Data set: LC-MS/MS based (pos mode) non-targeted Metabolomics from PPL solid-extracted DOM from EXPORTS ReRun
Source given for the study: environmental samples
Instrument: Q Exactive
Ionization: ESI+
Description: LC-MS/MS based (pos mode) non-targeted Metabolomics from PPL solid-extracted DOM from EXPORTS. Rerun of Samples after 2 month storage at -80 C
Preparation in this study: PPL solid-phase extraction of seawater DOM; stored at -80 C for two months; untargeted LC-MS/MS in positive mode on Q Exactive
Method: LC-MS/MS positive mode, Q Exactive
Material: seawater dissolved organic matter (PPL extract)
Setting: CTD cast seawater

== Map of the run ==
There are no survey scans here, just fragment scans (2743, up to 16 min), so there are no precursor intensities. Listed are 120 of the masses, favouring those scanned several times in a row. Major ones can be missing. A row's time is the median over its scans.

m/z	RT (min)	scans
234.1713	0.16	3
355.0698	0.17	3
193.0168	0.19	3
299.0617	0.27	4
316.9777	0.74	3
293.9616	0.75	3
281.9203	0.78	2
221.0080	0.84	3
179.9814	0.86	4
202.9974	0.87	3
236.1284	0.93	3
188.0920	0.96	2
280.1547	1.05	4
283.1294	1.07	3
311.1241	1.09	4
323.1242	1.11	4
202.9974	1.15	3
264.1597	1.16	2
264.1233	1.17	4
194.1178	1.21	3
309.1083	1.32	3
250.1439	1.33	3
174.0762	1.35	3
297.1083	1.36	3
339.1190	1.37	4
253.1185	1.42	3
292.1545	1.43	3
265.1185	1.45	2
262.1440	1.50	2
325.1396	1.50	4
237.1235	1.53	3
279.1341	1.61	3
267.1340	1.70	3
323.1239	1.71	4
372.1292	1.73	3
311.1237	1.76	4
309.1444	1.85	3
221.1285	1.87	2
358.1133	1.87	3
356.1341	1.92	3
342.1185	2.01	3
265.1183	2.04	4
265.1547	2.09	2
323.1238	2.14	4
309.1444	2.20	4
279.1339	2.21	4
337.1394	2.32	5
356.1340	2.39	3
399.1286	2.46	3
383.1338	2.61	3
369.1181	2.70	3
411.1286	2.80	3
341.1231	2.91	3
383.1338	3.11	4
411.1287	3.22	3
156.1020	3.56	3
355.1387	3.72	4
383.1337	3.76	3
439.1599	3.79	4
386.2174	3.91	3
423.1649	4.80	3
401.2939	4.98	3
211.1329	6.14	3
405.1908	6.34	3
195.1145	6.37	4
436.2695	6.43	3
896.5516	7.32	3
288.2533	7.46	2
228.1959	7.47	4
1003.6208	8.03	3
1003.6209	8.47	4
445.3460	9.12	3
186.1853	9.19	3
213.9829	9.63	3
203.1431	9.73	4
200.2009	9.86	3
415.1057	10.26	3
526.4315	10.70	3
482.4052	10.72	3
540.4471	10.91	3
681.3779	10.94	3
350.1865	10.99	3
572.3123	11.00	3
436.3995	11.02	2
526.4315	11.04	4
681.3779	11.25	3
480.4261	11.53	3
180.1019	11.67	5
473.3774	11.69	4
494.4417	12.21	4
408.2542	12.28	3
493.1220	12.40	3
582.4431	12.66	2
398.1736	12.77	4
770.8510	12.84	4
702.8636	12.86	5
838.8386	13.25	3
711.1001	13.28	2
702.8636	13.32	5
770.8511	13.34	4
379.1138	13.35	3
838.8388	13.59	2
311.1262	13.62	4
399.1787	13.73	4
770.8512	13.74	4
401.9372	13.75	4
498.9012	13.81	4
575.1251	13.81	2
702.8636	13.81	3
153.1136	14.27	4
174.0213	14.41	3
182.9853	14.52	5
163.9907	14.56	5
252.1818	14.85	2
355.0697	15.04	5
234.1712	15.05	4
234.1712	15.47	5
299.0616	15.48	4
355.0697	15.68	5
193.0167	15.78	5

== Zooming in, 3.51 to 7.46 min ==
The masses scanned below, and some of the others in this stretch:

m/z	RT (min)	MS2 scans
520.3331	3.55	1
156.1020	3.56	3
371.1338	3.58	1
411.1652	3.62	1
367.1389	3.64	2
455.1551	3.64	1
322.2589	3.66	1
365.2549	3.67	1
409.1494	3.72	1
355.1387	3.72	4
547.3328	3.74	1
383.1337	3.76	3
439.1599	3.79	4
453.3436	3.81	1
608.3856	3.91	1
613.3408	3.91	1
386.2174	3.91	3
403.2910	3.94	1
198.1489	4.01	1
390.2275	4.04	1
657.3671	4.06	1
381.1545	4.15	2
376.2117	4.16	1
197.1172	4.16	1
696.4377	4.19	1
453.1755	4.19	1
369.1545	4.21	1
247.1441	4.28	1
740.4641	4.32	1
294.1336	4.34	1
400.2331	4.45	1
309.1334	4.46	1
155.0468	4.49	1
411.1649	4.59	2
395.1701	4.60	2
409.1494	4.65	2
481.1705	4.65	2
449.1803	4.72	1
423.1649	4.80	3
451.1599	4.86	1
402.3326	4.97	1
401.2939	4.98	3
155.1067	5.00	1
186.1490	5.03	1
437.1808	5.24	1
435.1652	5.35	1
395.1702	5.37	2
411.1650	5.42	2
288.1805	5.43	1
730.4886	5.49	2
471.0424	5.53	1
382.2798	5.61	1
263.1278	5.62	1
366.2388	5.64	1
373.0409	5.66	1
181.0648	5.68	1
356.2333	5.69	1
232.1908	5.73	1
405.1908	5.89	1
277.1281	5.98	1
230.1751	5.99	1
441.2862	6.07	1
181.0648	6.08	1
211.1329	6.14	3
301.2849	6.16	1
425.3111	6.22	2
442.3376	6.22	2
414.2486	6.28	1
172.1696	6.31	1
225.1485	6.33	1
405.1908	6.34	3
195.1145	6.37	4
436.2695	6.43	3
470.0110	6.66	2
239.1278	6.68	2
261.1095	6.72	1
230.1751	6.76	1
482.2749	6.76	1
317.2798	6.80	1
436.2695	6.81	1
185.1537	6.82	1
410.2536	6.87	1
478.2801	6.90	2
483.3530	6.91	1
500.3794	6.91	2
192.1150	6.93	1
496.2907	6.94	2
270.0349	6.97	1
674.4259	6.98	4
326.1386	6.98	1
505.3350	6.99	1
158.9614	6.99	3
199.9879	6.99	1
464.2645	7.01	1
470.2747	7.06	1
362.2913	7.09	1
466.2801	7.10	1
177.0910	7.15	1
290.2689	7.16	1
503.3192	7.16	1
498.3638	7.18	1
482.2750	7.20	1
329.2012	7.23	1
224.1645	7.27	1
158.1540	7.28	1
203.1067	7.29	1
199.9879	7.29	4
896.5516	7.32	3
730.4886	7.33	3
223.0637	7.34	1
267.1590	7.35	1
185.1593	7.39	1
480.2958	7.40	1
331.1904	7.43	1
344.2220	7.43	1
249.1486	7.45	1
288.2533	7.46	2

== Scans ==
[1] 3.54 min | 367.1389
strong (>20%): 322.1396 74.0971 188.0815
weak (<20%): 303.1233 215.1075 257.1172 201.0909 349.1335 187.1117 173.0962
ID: Ion C18H23O8+, likely [M+H]+ of C18H22O8; structure open.
Fragment ions: m/z 173.0962 C12H13O+ (loss of C6H10O7); m/z 187.1117 C13H15O+ (loss of C5H8O7); m/z 201.0909 C13H13O2+ (loss of C5H10O6); m/z 215.1075 C14H15O2+ (loss of C4H8O6); m/z 257.1172 C16H17O3+ (loss of C2H6O5); m/z 303.1233 C17H19O5+ (loss of CH2O2 + H2O)

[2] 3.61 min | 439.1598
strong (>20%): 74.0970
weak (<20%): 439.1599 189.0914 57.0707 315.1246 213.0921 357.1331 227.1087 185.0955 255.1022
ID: Best ion formula, uncertain: C21H27O10+. Much of the strong signal is not assigned to this ion.

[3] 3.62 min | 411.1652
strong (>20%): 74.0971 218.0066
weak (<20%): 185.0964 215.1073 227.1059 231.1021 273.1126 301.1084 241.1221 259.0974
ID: Best ion formula, uncertain: C20H27O9+.

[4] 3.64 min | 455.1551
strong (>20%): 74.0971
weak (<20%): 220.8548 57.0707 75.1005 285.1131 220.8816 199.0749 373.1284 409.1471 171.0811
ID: No formula scored well. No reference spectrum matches.

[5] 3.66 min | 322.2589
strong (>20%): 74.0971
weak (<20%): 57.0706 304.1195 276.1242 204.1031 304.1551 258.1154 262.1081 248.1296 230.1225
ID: Best ion formula, uncertain: C16H36NO5+.
Fragment ions: m/z 57.0706 C4H9+

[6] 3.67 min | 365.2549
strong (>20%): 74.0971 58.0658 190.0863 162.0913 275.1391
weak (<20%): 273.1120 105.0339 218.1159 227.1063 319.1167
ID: Low-mass fragments fit 74.0971 C4H12N+. No formula scored well. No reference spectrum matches.

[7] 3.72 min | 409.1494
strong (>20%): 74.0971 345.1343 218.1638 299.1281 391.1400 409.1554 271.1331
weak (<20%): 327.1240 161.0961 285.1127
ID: Ion C20H25O9+, likely [M+H]+ of C20H24O9; structure open.
Fragment ions: m/z 161.0961 C11H13O+; m/z 271.1331 C17H19O3+ (loss of C3H6O6); m/z 285.1127 C17H17O4+ (loss of C3H8O5); m/z 299.1281 C18H19O4+ (loss of C2H6O5); m/z 327.1240 C19H19O5+; m/z 345.1343 C19H21O6+ (loss of CH2O2 + H2O); m/z 391.1400 C20H23O8+ (loss of H2O)
Structure candidates for C20H24O9 [M+H]+, most likely first: 0.20 Eurycomanone, C=C1C(O)C2(O)OCC34C(CC5C(C)=CC(=O)C(O)C5(C)C23)OC(=O)C(O)C14O; 0.11 CC1=CC(=O)C(O)C2(C)C1CC1OC(=O)C(O)C3(O)C(C)C4(O)C(=O)OCC13C42; 0.07 CC1C(=O)OC2C(O)C34C5CC(C(C)(C)C)C36CC(=O)OC6OC4(C(=O)O5)C12O; 0.04 CC1C(=O)OC2CC34C5OC(=O)C3(OC3OC(=O)C(O)C34C(C(C)(C)C)C5O)C21; 0.58 none of these

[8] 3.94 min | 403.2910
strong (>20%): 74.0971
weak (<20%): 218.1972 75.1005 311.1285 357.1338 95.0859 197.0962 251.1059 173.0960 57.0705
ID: Best ion formula, uncertain: C19H39N4O5+. This ion alone may not settle the call.
Fragment ions: m/z 57.0705 C4H9+; m/z 74.0971 C4H12N+; m/z 95.0859 C7H11+; m/z 173.0960 C12H13O+; m/z 197.0962 C14H13O+

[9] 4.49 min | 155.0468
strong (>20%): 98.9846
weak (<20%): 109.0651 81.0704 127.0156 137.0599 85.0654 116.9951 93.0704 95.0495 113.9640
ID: [M+H]+ of C4H11O4P, probably Diethyl hydrogen phosphate, CCOP(=O)(O)OCC. Class: Organic phosphoric acids and derivatives.
Fragment ions: m/z 98.9846 H4O4P+ (loss of C4H8); m/z 127.0156 C2H8O4P+ (loss of C2H4)
Structure candidates for C4H11O4P [M+H]+, most likely first: 0.79 Diethyl hydrogen phosphate, CCOP(=O)(O)OCC; 0.21 none of these

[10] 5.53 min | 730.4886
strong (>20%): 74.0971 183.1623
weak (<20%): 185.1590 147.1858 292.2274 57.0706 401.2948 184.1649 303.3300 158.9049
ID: Candidate ion formulas, none certain: C42H68NO9+ 0.53. The first would be C42H67NO9 as [M+H]+. If C42H68NO9+: peaks explained: 292.2274 C18H30NO2+, 74.0971 C4H12N+. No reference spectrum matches.

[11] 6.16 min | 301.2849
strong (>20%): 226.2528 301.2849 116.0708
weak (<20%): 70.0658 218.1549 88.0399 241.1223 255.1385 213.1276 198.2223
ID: Tentatively 2-[3-(dodecylamino)propylamino]acetic acid, CCCCCCCCCCCCNCCCNCC(=O)O or a related isomer (C17H36N2O2, [M+H]+). Class: Carboxylic acids and derivatives.
Fragment ions: m/z 70.0658 C4H8N+; m/z 88.0399 C3H6NO2+; m/z 116.0708 C5H10NO2+ (loss of C12H27N); m/z 198.2223 C13H28N+ (loss of C4H9NO2); m/z 226.2528 C15H32N+ (loss of C2H5NO2); m/z 301.2849 C17H37N2O2+ (precursor)

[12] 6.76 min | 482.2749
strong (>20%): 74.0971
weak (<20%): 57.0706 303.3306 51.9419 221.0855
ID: Low-mass fragments fit 74.0971 C4H12N+. Candidate ion formulas, none certain: C25H40NO8+ 0.47. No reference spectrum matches.

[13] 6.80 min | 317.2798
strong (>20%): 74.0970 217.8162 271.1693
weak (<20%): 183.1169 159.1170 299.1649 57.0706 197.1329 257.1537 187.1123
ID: Low-mass fragments fit 74.0970 C4H12N+. No formula scored well. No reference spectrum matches.

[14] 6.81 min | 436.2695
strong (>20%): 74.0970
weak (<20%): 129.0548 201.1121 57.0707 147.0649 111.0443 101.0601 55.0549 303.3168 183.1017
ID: Best ion formula, uncertain: C24H38NO6+.
Fragment ions: m/z 55.0549 C4H7+; m/z 57.0707 C4H9+; m/z 74.0970 C4H12N+; m/z 101.0601 C5H9O2+; m/z 111.0443 C6H7O2+; m/z 129.0548 C6H9O3+; m/z 147.0649 C6H11O4+; m/z 201.1121 C10H17O4+

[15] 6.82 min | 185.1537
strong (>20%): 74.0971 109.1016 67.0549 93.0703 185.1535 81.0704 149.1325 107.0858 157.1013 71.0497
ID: Ion C11H21O2+, likely [M+H]+ of C11H20O2; structure open.
Fragment ions: m/z 67.0549 C5H7+ (loss of C6H14O2); m/z 71.0497 C4H7O+ (loss of C7H14O); m/z 81.0704 C6H9+ (loss of C5H12O2); m/z 93.0703 C7H9+; m/z 107.0858 C8H11+; m/z 109.1016 C8H13+ (loss of C3H8O2); m/z 149.1325 C11H17+ (loss of 2 H2O); m/z 185.1535 C11H21O2+ (precursor)

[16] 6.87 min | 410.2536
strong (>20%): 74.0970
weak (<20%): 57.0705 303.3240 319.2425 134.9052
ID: Best ion formula, uncertain: C22H36NO6+.
Fragment ions: m/z 57.0705 C4H9+; m/z 74.0970 C4H12N+
Structure candidates for C22H35NO6 [M+H]+, most likely first: 0.25 CCCCNC(=O)C1OC2OC3(CCCCC3)OC2C2OC3(CCCCC3)OC12; 0.75 none of these

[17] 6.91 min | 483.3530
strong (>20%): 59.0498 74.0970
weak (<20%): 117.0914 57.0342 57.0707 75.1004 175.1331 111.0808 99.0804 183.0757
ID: [M+H]+ of C24H50O9; probably PPG (8), CC(O)COC(C)COC(C)COC(C)COC(C)COC(C)COC(C)COC(C)CO or a near isomer. Class: Organooxygen compounds.
Fragment ions: m/z 57.0342 C3H5O+; m/z 59.0498 C3H7O+; m/z 117.0914 C6H13O2+
Structure candidates for C24H50O9 [M+H]+, most likely first: 0.43 PPG (8), CC(O)COC(C)COC(C)COC(C)COC(C)COC(C)COC(C)COC(C)CO; 0.06 CC(O)COC(C)COC(C)COC(C)COCC(C)OCC(C)OCC(C)OCC(C)O; 0.51 none of these

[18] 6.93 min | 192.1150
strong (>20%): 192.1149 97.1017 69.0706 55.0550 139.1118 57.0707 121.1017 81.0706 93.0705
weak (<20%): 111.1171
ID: Low-mass fragments fit 139.1118 C9H15O+, 121.1017 C9H13+, 111.1171 C8H15+, 97.1017 C7H13+, 93.0705 C7H9+. No formula scored well. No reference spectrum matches.

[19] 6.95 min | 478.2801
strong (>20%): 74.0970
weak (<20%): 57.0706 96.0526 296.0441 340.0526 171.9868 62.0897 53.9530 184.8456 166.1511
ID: Low-mass fragments fit 74.0970 C4H12N+. Candidate ion formulas, none certain: C26H40NO7+ 0.28. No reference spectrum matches.

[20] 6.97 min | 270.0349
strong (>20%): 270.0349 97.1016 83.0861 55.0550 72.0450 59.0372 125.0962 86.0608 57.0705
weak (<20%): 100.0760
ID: Low-mass fragments fit 72.0450 C3H6NO+. No formula scored well. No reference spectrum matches.

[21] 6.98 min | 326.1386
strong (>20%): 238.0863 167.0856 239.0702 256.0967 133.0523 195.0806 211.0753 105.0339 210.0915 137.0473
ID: Ion C19H20NO4+, likely [M+H]+ of C19H19NO4; structure open.
Fragment ions: m/z 105.0339 C7H5O+; m/z 133.0523 C8H7NO+•; m/z 137.0473 C7H7NO2+•; m/z 167.0856 C13H11+ (loss of C6H9NO4); m/z 195.0806 C14H11O+ (loss of C5H9NO3); m/z 210.0915 C14H12NO+ (loss of C5H8O3); m/z 211.0753 C14H11O2+ (loss of C5H9NO2); m/z 238.0863 C15H12NO2+ (loss of C4H8O2); m/z 239.0702 C15H11O3+ (loss of C4H9NO); m/z 256.0967 C15H14NO3+ (loss of C4H6O)

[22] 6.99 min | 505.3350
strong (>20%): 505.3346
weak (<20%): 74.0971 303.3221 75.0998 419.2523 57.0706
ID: Elutes with scan 17, and the two masses fit one molecule, C24H50O9, as [M+H]+ there and [M+Na]+ here. That would make the ion C24H50NaO9+.

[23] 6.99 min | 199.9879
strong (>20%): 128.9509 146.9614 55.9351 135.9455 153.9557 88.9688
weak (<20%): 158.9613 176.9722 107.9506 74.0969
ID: Reads as inorganic or metal-containing ion.

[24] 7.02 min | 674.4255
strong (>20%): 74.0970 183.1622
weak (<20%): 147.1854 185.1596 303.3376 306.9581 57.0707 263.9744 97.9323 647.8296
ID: Low-mass fragments fit 74.0970 C4H12N+. Candidate ion formulas, none certain: C38H60NO9+ 0.25. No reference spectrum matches.

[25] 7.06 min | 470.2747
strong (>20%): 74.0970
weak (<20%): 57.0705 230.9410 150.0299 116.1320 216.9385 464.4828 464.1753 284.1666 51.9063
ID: Low-mass fragments fit 74.0970 C4H12N+, 57.0705 C4H9+. Candidate ion formulas, none certain: C24H40NO8+ 0.48. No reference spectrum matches.

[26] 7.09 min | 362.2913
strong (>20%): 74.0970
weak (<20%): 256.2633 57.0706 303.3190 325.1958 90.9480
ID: Low-mass fragments fit 74.0970 C4H12N+. No formula scored well. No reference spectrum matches.

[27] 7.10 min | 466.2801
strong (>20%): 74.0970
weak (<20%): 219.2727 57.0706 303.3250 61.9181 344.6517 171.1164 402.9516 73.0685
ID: Low-mass fragments fit 74.0970 C4H12N+. Candidate ion formulas, none certain: C25H40NO7+ 0.23. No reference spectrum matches.

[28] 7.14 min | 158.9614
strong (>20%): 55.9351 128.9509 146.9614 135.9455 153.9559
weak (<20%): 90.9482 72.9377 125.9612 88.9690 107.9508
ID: Reads as salt cluster ion.

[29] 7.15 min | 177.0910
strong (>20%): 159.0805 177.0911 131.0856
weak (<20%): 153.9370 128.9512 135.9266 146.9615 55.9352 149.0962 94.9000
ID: Ion C11H13O2+, likely [M+H]+ of C11H12O2; structure open.
Fragment ions: m/z 131.0856 C10H11+ (loss of CH2O2); m/z 149.0962 C10H13O+ (loss of CO); m/z 159.0805 C11H11O+ (loss of H2O); m/z 177.0911 C11H13O2+ (precursor)

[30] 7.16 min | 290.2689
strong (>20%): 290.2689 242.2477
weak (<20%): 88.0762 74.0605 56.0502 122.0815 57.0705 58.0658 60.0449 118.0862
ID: Ion C16H36NO3+, likely [M+H]+ of C16H35NO3; structure open. Class: Organonitrogen compounds.
Fragment ions: m/z 56.0502 C3H6N+; m/z 57.0705 C4H9+; m/z 58.0658 C3H8N+; m/z 60.0449 C2H6NO+; m/z 74.0605 C3H8NO+; m/z 88.0762 C4H10NO+; m/z 118.0862 C5H12NO2+ (loss of C11H24O); m/z 122.0815 C4H12NO3+ (loss of C12H24); m/z 242.2477 C15H32NO+ (loss of CH4O2); m/z 290.2689 C16H36NO3+ (precursor)
Structure candidates for C16H35NO3 [M+H]+, most likely first: 0.49 N,N-bis(2-hydroxyethyl)dodecan-1-amine oxide, CCCCCCCCCCCC[N+]([O-])(CCO)CCO; 0.51 none of these

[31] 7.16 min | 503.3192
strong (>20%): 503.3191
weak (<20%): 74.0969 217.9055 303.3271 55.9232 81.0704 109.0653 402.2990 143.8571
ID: Best ion formula, uncertain: C24H48NaO9+. This ion alone may not settle the call.

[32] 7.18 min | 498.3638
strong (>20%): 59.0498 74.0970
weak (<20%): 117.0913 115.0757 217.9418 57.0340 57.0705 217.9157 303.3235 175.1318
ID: Composition C24H52NO9+; not identified further. Class: Organooxygen compounds. This scan alone may not settle the call.
Fragment ions: m/z 57.0340 C3H5O+; m/z 57.0705 C4H9+; m/z 59.0498 C3H7O+; m/z 115.0757 C6H11O2+; m/z 117.0913 C6H13O2+

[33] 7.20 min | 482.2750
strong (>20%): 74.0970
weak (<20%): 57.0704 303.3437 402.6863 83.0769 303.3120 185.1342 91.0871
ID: Low-mass fragments fit 74.0970 C4H12N+, 57.0704 C4H9+. No formula scored well. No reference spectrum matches.

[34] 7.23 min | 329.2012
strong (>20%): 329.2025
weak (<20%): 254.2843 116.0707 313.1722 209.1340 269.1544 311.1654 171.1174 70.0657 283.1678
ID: Low-mass fragments fit 171.1174 C13H15+, 116.0707 C5H10NO2+, 70.0657 C4H8N+. No formula scored well. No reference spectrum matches.

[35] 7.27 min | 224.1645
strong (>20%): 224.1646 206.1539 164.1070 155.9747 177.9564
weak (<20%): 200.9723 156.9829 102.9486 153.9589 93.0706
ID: Ion C13H22NO2+, likely [M+H]+ of C13H21NO2; structure open. This scan alone may not settle the call.
Fragment ions: m/z 93.0706 C7H9+ (loss of C6H13NO2); m/z 164.1070 C10H14NO+ (loss of C3H8O); m/z 206.1539 C13H20NO+ (loss of H2O); m/z 224.1646 C13H22NO2+ (precursor)
Structure candidates for C13H21NO2 [M+H]+, most likely first: 0.19 CC(C)C=C1CC(C)(O)C2CCCN2C1=O; 0.81 none of these

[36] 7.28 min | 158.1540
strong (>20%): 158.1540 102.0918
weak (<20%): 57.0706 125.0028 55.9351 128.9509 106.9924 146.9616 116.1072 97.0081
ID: Composition C9H20NO+; not identified further. This scan alone may not settle the call.
Fragment ions: m/z 57.0706 C4H9+ (loss of C5H11NO); m/z 102.0918 C5H12NO+ (loss of C4H8); m/z 158.1540 C9H20NO+ (precursor)

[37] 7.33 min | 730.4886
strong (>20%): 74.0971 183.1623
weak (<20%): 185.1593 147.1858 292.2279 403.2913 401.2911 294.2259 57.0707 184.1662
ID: Candidate ion formulas, none certain: C42H68NO9+ 0.63. The first would be C42H67NO9 as [M+H]+. If C42H68NO9+: peaks explained: 292.2279 C18H30NO2+, 74.0971 C4H12N+. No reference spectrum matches.

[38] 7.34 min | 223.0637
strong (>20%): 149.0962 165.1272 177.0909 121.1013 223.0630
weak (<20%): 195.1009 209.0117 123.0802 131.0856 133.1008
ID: Low-mass fragments fit 131.0856 C10H11+. No formula scored well. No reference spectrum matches.

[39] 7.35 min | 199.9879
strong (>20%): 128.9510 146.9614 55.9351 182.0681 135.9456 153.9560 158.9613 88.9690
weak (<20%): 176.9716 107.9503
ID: Reads as inorganic or metal-containing ion.

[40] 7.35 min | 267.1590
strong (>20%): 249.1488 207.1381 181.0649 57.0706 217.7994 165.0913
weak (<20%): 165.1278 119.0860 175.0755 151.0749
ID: Ion C15H23O4+, likely [M+H]+ of C15H22O4; structure open.
Fragment ions: m/z 57.0706 C4H9+; m/z 119.0860 C9H11+ (loss of C6H12O4); m/z 151.0749 C9H11O2+ (loss of C6H12O2); m/z 165.0913 C10H13O2+ (loss of C5H10O2); m/z 165.1278 C11H17O+ (loss of C4H6O3); m/z 207.1381 C13H19O2+ (loss of C2H4O2); m/z 249.1488 C15H21O3+ (loss of H2O)

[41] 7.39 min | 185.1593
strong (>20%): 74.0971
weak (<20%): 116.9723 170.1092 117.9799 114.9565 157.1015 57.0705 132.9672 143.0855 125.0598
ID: No formula scored well. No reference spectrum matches.

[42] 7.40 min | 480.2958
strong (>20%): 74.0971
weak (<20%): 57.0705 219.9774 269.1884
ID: Best ion formula, uncertain: C26H42NO7+. This ion alone may not settle the call.
Fragment ions: m/z 57.0705 C4H9+; m/z 74.0971 C4H12N+

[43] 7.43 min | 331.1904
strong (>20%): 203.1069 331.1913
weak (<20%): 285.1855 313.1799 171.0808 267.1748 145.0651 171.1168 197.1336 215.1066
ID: Tentatively 15-Hydroxy-7-oxodehydroabietic acid, CC(C)(O)c1ccc2c(c1)C(=O)CC1C(C)(C(=O)O)CCCC21C or a related isomer (C20H26O4, [M+H]+).
Fragment ions: m/z 145.0651 C10H9O+ (loss of C10H18O3); m/z 171.0808 C12H11O+ (loss of C8H16O3); m/z 171.1168 C13H15+ (loss of C7H12O4); m/z 197.1336 C15H17+ (loss of C5H10O4); m/z 203.1069 C13H15O2+ (loss of C7H12O2); m/z 215.1066 C14H15O2+ (loss of C6H12O2); m/z 267.1748 C19H23O+ (loss of CH2O2 + H2O); m/z 285.1855 C19H25O2+ (loss of CH2O2); m/z 313.1799 C20H25O3+ (loss of H2O); m/z 331.1913 C20H27O4+ (precursor)
Structure candidates for C20H26O4 [M+H]+, most likely first: 0.43 15-Hydroxy-7-oxodehydroabietic acid, CC(C)(O)c1ccc2c(c1)C(=O)CC1C(C)(C(=O)O)CCCC21C; 0.06 CC(CO)c1ccc2c(c1)C(=O)CC1C(C)(C(=O)O)CCCC21C (in silico); 0.51 none of these

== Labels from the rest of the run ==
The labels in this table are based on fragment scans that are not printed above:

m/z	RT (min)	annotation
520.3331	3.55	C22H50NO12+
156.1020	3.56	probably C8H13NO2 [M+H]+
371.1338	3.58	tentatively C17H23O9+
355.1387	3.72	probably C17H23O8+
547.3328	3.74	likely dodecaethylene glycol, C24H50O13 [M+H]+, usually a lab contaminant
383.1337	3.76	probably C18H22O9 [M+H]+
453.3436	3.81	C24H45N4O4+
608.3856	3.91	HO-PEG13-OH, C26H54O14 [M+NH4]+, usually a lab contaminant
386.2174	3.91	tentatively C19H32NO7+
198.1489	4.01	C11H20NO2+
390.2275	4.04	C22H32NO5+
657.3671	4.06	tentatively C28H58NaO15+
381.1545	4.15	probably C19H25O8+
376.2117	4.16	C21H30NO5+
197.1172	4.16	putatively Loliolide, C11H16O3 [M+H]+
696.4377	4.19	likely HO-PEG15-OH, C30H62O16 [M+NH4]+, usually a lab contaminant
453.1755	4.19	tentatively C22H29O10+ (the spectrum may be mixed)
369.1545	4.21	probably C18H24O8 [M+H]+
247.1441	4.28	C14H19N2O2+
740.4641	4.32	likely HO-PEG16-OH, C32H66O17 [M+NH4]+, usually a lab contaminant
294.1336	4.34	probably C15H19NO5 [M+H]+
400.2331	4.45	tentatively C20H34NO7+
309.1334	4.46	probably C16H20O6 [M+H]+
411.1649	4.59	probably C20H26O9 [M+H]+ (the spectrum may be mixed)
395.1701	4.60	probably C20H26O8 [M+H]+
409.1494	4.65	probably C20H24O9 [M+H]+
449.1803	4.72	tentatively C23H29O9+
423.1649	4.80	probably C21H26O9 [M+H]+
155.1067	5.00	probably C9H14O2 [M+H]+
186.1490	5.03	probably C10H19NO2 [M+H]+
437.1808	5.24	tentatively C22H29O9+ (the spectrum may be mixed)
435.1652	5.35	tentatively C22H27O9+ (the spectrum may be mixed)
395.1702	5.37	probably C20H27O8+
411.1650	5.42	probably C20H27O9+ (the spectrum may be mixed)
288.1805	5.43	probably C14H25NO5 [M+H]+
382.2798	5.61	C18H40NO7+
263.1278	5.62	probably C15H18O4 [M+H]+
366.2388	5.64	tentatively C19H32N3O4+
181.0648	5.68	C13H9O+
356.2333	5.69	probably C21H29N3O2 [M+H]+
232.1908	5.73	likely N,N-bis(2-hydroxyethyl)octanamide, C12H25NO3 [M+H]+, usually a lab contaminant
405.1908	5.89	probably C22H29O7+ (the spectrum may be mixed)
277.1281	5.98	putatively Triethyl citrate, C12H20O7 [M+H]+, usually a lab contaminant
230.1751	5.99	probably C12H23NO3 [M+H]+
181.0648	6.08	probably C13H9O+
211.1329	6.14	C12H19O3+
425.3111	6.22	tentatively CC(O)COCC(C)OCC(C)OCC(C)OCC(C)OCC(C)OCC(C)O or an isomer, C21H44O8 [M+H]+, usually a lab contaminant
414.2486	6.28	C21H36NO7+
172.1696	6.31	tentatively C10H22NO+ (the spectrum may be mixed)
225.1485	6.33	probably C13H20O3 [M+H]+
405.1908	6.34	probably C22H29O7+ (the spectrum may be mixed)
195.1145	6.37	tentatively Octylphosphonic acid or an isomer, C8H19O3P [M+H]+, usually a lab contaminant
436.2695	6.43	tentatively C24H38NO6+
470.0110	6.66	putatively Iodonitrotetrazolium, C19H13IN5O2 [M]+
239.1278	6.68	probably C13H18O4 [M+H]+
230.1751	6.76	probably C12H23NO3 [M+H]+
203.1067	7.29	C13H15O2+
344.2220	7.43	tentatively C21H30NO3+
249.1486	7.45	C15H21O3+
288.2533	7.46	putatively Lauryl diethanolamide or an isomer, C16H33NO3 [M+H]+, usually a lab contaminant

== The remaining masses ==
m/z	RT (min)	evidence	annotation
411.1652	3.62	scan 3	tentatively C20H27O9+
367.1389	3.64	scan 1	probably C18H22O8 [M+H]+
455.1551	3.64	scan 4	not assigned
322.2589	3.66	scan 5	tentatively C16H36NO5+
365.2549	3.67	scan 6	not assigned
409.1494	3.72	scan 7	probably C20H24O9 [M+H]+
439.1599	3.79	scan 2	tentatively C21H27O10+ (the spectrum may be mixed)
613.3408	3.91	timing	probably [M+Na]+ of the molecule that gives 608.3856 (HO-PEG13-OH), usually a lab contaminant
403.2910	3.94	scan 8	tentatively C19H39N4O5+
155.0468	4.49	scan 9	likely Diethyl hydrogen phosphate, C4H11O4P [M+H]+, usually a lab contaminant
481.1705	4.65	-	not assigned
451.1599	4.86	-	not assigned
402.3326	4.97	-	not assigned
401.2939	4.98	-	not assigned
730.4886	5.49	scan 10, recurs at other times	not assigned (perhaps background, or a peak's tail)
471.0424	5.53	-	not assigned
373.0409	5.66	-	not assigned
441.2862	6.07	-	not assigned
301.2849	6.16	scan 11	tentatively 2-[3-(dodecylamino)propylamino]acetic acid or an isomer, C17H36N2O2 [M+H]+, usually a lab contaminant
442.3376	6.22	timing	probably [M+NH4]+ of the molecule that gives 425.3111 (tentatively CC(O)COCC(C)OCC(C)OCC(C)OCC(C)OCC(C)OCC(C)O or an isomer), usually a lab contaminant
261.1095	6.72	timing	probably [M+Na]+ of the molecule that gives 239.1278 (C13H18O4)
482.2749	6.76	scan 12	not assigned
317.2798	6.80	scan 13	not assigned
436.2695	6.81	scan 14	tentatively C24H38NO6+
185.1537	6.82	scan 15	probably C11H20O2 [M+H]+
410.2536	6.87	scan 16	tentatively C22H36NO6+
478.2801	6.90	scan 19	not assigned
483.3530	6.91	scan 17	likely PPG (8) or an isomer, C24H50O9 [M+H]+, usually a lab contaminant
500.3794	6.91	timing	probably [M+NH4]+ of the molecule that gives 483.3530 (likely PPG (8) or an isomer), usually a lab contaminant
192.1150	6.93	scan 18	not assigned
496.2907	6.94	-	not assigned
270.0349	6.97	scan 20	not assigned
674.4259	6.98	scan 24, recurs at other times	not assigned (perhaps background, or a peak's tail)
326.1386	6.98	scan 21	probably C19H19NO4 [M+H]+
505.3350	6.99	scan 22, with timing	probably [M+Na]+ of the molecule that gives 483.3530 (likely PPG (8) or an isomer), usually a lab contaminant
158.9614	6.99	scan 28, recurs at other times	probably a salt cluster ion (perhaps background, or a peak's tail)
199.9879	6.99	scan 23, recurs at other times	probably an inorganic or metal-containing ion (perhaps background, or a peak's tail)
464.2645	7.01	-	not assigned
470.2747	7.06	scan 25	not assigned
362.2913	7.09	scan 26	not assigned
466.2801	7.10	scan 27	not assigned
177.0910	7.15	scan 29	probably C11H12O2 [M+H]+
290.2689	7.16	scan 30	probably C16H35NO3 [M+H]+
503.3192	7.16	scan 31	tentatively C24H48NaO9+
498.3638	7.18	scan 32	probably C24H52NO9+
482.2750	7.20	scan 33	not assigned
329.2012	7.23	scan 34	not assigned
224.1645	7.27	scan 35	probably C13H21NO2 [M+H]+
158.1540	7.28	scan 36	probably C9H20NO+
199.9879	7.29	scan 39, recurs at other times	probably an inorganic or metal-containing ion (perhaps background, or a peak's tail)
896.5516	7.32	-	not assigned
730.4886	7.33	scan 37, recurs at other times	not assigned (perhaps background, or a peak's tail)
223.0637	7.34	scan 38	not assigned
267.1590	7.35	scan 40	probably C15H22O4 [M+H]+
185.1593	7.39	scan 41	not assigned
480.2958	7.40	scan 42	tentatively C26H42NO7+
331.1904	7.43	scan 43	tentatively 15-Hydroxy-7-oxodehydroabietic acid or an isomer, C20H26O4 [M+H]+

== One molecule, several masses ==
- At 3.91 min, 2 masses probably come from one molecule, HO-PEG13-OH (C26H54O14), usually a lab contaminant: 608.3856 [M+NH4]+ and 613.3408 [M+Na]+.
- At 6.22 min, 2 masses probably come from one molecule, tentatively CC(O)COCC(C)OCC(C)OCC(C)OCC(C)OCC(C)OCC(C)O or an isomer (C21H44O8), usually a lab contaminant: 425.3111 [M+H]+ and 442.3376 [M+NH4]+.
- At 6.68 min, 2 masses probably come from one molecule, C13H18O4: 239.1278 [M+H]+ and 261.1095 [M+Na]+.
- At 6.91 min, 3 masses probably come from one molecule, likely PPG (8) or an isomer (C24H50O9), usually a lab contaminant: 483.3530 [M+H]+, 505.3350 [M+Na]+ and 500.3794 [M+NH4]+.